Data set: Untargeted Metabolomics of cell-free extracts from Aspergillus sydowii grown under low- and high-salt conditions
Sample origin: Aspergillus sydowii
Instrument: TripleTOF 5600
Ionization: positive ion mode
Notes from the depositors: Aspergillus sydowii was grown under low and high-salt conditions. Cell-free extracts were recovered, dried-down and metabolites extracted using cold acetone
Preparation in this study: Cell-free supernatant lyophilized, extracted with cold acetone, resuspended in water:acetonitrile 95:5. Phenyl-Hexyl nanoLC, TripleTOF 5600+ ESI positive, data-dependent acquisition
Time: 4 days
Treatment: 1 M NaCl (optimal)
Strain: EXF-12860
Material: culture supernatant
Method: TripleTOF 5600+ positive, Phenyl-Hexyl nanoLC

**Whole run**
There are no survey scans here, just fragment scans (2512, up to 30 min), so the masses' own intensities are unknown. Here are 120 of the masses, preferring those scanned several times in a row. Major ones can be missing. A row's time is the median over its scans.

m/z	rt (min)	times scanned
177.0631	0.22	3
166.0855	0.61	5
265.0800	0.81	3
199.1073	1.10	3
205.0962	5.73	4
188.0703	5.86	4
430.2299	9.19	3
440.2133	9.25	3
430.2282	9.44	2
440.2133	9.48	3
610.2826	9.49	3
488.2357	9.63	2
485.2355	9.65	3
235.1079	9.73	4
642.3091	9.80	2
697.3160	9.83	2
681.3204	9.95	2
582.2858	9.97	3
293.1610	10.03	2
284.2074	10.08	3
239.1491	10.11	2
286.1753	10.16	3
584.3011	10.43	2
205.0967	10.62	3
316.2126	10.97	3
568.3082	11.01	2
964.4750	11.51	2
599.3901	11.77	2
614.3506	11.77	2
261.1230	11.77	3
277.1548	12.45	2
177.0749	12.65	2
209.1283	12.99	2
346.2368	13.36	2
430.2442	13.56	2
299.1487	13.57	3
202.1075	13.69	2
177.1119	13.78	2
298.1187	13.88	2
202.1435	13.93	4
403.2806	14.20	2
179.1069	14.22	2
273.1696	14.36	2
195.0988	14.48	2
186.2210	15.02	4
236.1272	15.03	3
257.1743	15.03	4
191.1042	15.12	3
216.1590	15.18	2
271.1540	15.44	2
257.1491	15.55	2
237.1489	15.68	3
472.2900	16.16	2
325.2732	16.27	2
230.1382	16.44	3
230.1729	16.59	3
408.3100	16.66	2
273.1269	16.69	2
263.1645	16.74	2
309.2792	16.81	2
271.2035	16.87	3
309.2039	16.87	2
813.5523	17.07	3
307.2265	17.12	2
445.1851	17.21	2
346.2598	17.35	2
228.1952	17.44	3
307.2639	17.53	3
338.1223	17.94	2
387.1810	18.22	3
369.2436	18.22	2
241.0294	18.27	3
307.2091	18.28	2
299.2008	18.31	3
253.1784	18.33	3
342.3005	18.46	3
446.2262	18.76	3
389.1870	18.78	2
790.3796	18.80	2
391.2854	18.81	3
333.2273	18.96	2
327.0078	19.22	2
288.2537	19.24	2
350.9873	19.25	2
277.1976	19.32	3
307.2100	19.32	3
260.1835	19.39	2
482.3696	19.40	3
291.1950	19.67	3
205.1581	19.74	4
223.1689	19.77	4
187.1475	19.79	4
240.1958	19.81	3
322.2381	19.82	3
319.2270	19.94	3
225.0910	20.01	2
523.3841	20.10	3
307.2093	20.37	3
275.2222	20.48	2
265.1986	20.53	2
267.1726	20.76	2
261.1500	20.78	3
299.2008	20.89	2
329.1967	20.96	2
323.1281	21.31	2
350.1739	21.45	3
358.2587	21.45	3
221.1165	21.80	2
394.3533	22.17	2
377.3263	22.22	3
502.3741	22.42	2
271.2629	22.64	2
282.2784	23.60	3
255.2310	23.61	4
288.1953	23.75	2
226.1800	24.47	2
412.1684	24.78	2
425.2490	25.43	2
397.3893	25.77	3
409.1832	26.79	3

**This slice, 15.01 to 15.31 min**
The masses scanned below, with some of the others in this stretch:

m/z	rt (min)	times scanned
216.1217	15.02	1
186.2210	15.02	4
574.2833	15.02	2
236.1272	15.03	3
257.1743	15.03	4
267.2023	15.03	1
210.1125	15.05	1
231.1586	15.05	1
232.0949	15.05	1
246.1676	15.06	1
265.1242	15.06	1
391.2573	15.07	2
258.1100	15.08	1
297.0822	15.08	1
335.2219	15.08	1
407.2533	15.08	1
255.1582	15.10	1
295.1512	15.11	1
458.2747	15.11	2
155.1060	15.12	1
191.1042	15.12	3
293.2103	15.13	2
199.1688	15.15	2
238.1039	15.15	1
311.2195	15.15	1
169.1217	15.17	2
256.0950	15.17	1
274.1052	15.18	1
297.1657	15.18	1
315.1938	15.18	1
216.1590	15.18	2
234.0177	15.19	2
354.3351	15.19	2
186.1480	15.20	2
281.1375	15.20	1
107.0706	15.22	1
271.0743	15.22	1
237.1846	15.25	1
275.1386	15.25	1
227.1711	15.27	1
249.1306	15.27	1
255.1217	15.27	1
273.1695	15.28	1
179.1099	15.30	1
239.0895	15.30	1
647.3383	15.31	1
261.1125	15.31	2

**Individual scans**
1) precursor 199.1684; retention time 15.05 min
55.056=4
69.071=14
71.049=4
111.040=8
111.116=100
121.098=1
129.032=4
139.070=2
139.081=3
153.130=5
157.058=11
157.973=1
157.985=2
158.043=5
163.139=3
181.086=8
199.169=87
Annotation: C12H23O2+; most likely C12H22O2 as [M+H]+. No structure assigned. A better scan would help confirm this.
Peak assignments:
69.071: C5H9+
111.116: C8H15+ loss of C4H8O2
199.169: C12H23O2+ precursor
Possible structures (probability):
1-Octen-3-yl butyrate, C=CC(CCCCC)OC(=O)CCC as [M+H]+ (0.11)
CC(C)C(=O)OCC(C)(C)C(O)C(C)C as [M+H-H2O]+ (0.03)
something else (0.86)

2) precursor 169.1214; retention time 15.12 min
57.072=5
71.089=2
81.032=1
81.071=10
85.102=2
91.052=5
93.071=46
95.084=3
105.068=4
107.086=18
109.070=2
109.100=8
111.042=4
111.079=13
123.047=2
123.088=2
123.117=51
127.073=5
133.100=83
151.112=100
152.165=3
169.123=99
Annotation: C10H17O2+; most likely C10H16O2 as [M+H]+. No structure assigned.
Peak assignments:
81.071: C6H9+ loss of C4H8O2
93.071: C7H9+ loss of C3H8O2
107.086: C8H11+ loss of C2H6O2
109.100: C8H13+ loss of C2H4O2
123.117: C9H15+ loss of CH2O2
133.100: C10H13+ loss of 2 H2O
151.112: C10H15O+ loss of H2O
169.123: C10H17O2+ precursor

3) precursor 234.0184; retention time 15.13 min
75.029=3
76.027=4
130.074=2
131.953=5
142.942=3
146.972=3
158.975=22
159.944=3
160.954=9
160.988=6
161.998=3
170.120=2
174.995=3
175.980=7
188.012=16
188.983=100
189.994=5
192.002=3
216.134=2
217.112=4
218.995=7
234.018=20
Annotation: Reads as inorganic or metal-containing ion.

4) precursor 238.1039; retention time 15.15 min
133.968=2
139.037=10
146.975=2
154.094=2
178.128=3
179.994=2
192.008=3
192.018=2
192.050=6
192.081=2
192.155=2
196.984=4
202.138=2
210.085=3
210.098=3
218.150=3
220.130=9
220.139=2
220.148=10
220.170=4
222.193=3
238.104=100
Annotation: Composition C10H17NNaO4+; not identified further. Another ion of the same compound would help confirm this.

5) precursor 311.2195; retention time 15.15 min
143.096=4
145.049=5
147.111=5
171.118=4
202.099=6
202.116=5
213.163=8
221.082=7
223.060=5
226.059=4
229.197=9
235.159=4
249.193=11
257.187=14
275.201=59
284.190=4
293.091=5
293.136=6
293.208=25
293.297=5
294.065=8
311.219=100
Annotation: C18H31O4+; most likely C18H30O4 as [M+H]+. No structure assigned. A better scan would help confirm this.
Peak assignments:
145.049: C6H9O4+
171.118: C13H15+
213.163: C16H21+
229.197: C17H25+
275.201: C18H27O2+ loss of 2 H2O
311.219: C18H31O4+ precursor

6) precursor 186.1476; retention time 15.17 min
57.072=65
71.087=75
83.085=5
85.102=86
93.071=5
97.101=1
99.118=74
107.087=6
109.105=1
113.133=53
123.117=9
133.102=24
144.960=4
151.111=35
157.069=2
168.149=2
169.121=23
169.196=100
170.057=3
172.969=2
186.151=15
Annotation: Comes out with scan 2, and together they fit one molecule, C10H16O2, as [M+H]+ there and [M+NH4]+ here. The ion is then C10H20NO2+.
Peak assignments:
71.087: C5H11+
83.085: C6H11+
85.102: C6H13+
93.071: C7H9+
99.118: C7H15+ loss of C3H5NO2
107.087: C8H11+
113.133: C8H17+ loss of C2H3NO2
123.117: C9H15+ loss of CH5NO2
133.102: C10H13+ loss of 2 H2O + NH3
151.111: C10H15O+ loss of H2O + NH3
186.151: C10H20NO2+ precursor

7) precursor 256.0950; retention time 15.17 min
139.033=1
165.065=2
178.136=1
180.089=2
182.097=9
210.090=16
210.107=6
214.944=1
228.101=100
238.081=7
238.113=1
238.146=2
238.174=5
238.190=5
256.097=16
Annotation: C15H14NO3+; most likely C15H13NO3 as [M+H]+. No structure assigned. A better scan would help confirm this.
Peak assignments:
182.097: C13H12N+ loss of C2H2O3
210.090: C14H12NO+ loss of CH2O2
228.101: C14H14NO2+ loss of CO
256.097: C15H14NO3+ precursor

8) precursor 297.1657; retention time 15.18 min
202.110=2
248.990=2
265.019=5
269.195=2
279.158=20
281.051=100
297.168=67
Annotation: Reads as siloxane background ion.

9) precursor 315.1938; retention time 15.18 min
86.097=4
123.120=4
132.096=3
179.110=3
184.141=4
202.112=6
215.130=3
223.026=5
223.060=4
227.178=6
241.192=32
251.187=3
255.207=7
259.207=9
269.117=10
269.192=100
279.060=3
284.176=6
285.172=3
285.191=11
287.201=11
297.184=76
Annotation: Mass differences fit H2O to 297.184, CO to 287.201, C2H2O3 to 241.192.

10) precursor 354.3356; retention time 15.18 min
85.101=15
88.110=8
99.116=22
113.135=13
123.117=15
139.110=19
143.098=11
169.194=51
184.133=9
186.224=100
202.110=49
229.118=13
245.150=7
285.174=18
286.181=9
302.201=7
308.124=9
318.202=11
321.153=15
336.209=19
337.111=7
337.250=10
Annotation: Tentative composition C22H44NO2+.
Peak assignments:
85.101: C6H13+
99.116: C7H15+
123.117: C9H15+
169.194: C12H25+
184.133: C10H18NO2+
186.224: C12H28N+
Possible structures for C22H43NO2 [M+H]+ (probability):
N-dodecyl-10-oxodecanamide, CCCCCCCCCCCCNC(=O)CCCCCCCCC=O (0.14)
something else (0.86)

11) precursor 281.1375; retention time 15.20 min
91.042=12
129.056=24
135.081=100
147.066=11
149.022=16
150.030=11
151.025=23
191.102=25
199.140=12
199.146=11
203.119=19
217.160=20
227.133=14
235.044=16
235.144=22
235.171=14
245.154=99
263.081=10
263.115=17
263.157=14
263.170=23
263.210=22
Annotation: Tentative composition C15H21O5+. A better scan would help confirm this.

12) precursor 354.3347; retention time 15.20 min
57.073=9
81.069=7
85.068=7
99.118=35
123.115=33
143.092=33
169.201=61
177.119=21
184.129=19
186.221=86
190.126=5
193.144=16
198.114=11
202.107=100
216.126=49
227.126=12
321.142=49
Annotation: Tentative composition C22H44NO2+. A better scan would help confirm this. Some main peaks are unassigned, so the spectrum may be mixed.

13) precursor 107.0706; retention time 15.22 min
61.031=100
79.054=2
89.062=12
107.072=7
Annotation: C4H11O3+; most likely C4H10O3 as [M+H]+. No structure assigned. Some main peaks are unassigned, so the spectrum may be mixed.

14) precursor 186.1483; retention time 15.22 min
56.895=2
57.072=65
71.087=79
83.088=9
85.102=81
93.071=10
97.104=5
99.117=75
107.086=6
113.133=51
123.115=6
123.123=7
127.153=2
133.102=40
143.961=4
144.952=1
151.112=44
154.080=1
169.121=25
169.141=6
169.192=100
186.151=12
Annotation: Appears at about the same time as scan 2, and together they fit one molecule, C10H16O2, as [M+H]+ there and [M+NH4]+ here. So this ion is probably C10H20NO2+.
Peak assignments:
71.087: C5H11+
85.102: C6H13+
93.071: C7H9+
99.117: C7H15+ loss of C3H5NO2
107.086: C8H11+
113.133: C8H17+ loss of C2H3NO2
133.102: C10H13+ loss of 2 H2O + NH3
151.112: C10H15O+ loss of H2O + NH3
169.121: C10H17O2+ loss of NH3
186.151: C10H20NO2+ precursor

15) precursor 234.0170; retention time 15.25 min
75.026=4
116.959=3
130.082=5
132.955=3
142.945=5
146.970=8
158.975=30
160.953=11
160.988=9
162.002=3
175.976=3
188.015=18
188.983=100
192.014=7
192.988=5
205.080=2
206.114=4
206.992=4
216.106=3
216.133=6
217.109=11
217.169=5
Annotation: Reads as inorganic or metal-containing ion.

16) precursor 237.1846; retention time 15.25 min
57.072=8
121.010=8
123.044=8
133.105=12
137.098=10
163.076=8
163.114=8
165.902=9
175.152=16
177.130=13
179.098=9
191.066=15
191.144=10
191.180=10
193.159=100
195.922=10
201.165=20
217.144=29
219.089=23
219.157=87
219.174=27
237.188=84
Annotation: Composition C15H25O2+; not identified further.

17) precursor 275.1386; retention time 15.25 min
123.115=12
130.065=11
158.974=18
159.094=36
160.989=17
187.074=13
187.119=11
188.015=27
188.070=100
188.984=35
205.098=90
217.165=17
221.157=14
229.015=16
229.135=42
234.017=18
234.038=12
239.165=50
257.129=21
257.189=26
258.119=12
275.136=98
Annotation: C15H19N2O3+; most likely C15H18N2O3 as [M+H]+. No structure assigned.

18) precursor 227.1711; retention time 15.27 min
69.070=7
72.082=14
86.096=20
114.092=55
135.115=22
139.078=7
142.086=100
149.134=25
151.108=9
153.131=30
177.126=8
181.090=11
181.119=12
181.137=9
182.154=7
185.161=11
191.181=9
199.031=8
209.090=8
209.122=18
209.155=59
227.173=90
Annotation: Mass differences fit C2H2O to 185.161. Small ions: 86.096 C5H12N+. Possible markers: 86.096 (leucine or isoleucine immonium).

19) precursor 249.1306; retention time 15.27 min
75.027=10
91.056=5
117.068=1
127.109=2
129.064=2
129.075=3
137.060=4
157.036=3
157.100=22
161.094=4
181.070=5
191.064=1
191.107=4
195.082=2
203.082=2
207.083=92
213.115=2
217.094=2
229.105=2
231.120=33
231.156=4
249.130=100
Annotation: Tentative composition C15H21OS+.
Peak assignments:
75.027: C3H7S+
91.056: C4H11S+
157.100: C12H13+ loss of C3H8OS
181.070: C10H13OS+ loss of C5H8
207.083: C12H15OS+ loss of C3H6
231.120: C15H19S+ loss of H2O
249.130: C15H21OS+ precursor

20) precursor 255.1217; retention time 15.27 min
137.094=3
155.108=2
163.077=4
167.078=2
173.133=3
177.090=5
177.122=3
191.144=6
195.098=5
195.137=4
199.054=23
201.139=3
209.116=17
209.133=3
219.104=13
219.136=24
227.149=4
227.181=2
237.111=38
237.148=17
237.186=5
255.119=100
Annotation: Mass differences fit H2O to 237.111, CH2O2 to 209.116.

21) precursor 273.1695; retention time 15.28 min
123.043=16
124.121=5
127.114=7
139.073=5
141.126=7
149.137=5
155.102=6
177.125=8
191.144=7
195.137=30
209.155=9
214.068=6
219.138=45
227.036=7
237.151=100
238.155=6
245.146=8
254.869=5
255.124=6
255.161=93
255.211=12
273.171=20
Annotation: C14H25O5+; most likely C14H24O5 as [M+H]+. No structure assigned.
Peak assignments:
123.043: C7H7O2+
141.126: C9H17O+
191.144: C13H19O+
195.137: C12H19O2+ loss of C2H6O3
209.155: C13H21O2+ loss of CH2O2 + H2O
219.138: C14H19O2+ loss of 3 H2O
237.151: C14H21O3+ loss of 2 H2O
255.161: C14H23O4+ loss of H2O
273.171: C14H25O5+ precursor

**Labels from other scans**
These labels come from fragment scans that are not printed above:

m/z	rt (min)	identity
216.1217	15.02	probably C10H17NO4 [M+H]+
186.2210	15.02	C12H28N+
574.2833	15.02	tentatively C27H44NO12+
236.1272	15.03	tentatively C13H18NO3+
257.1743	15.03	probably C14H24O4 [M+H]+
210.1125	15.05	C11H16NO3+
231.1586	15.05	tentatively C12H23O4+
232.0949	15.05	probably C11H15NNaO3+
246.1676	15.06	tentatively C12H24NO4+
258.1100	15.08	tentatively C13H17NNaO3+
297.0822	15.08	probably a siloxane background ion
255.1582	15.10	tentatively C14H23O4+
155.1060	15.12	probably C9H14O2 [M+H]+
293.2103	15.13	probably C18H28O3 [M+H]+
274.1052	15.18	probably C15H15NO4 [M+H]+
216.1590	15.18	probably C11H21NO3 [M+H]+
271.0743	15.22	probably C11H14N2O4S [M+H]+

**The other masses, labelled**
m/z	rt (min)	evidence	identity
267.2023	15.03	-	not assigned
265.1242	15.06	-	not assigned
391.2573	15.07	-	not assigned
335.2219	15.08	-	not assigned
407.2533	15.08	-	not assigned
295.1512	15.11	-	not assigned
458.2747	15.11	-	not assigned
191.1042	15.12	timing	probably [M+Na]+ of the molecule that gives 169.1217 (C10H16O2)
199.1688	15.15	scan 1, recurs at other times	probably C12H22O2 [M+H]+ (perhaps background, or a peak's tail)
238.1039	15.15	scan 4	probably C10H17NNaO4+
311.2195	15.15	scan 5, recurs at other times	probably C18H30O4 [M+H]+ (perhaps background, or a peak's tail)
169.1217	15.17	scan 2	probably C10H16O2 [M+H]+
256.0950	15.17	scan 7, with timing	probably [M+H-H2O]+ of the molecule that gives 274.1052 (C15H15NO4)
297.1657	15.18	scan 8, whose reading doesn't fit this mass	not assigned
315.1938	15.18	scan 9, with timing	probably [M+Na]+ of the molecule that gives 293.2103 (C18H28O3)
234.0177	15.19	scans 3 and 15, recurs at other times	probably an inorganic or metal-containing ion (perhaps background, or a peak's tail)
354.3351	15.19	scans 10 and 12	tentatively C22H44NO2+
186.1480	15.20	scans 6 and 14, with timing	probably [M+NH4]+ of the molecule that gives 169.1217 (C10H16O2)
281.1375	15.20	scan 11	tentatively C15H21O5+
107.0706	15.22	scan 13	probably C4H10O3 [M+H]+ (the spectrum may be mixed)
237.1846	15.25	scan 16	probably C15H25O2+
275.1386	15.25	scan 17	probably C15H18N2O3 [M+H]+
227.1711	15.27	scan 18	not assigned
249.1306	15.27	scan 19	tentatively C15H21OS+
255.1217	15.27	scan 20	not assigned
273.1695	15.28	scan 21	probably C14H24O5 [M+H]+
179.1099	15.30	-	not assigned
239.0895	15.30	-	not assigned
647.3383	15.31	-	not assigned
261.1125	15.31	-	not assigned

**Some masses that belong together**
- At 15.13 min, 2 masses probably come from one molecule, C18H28O3: 293.2103 [M+H]+ and 315.1938 [M+Na]+.
- At 15.17 min, 3 masses probably come from one molecule, C10H16O2: 169.1217 [M+H]+, 191.1042 [M+Na]+ and 186.1480 [M+NH4]+.
- At 15.18 min, 2 masses probably come from one molecule, C15H15NO4: 274.1052 [M+H]+ and 256.0950 [M+H-H2O]+.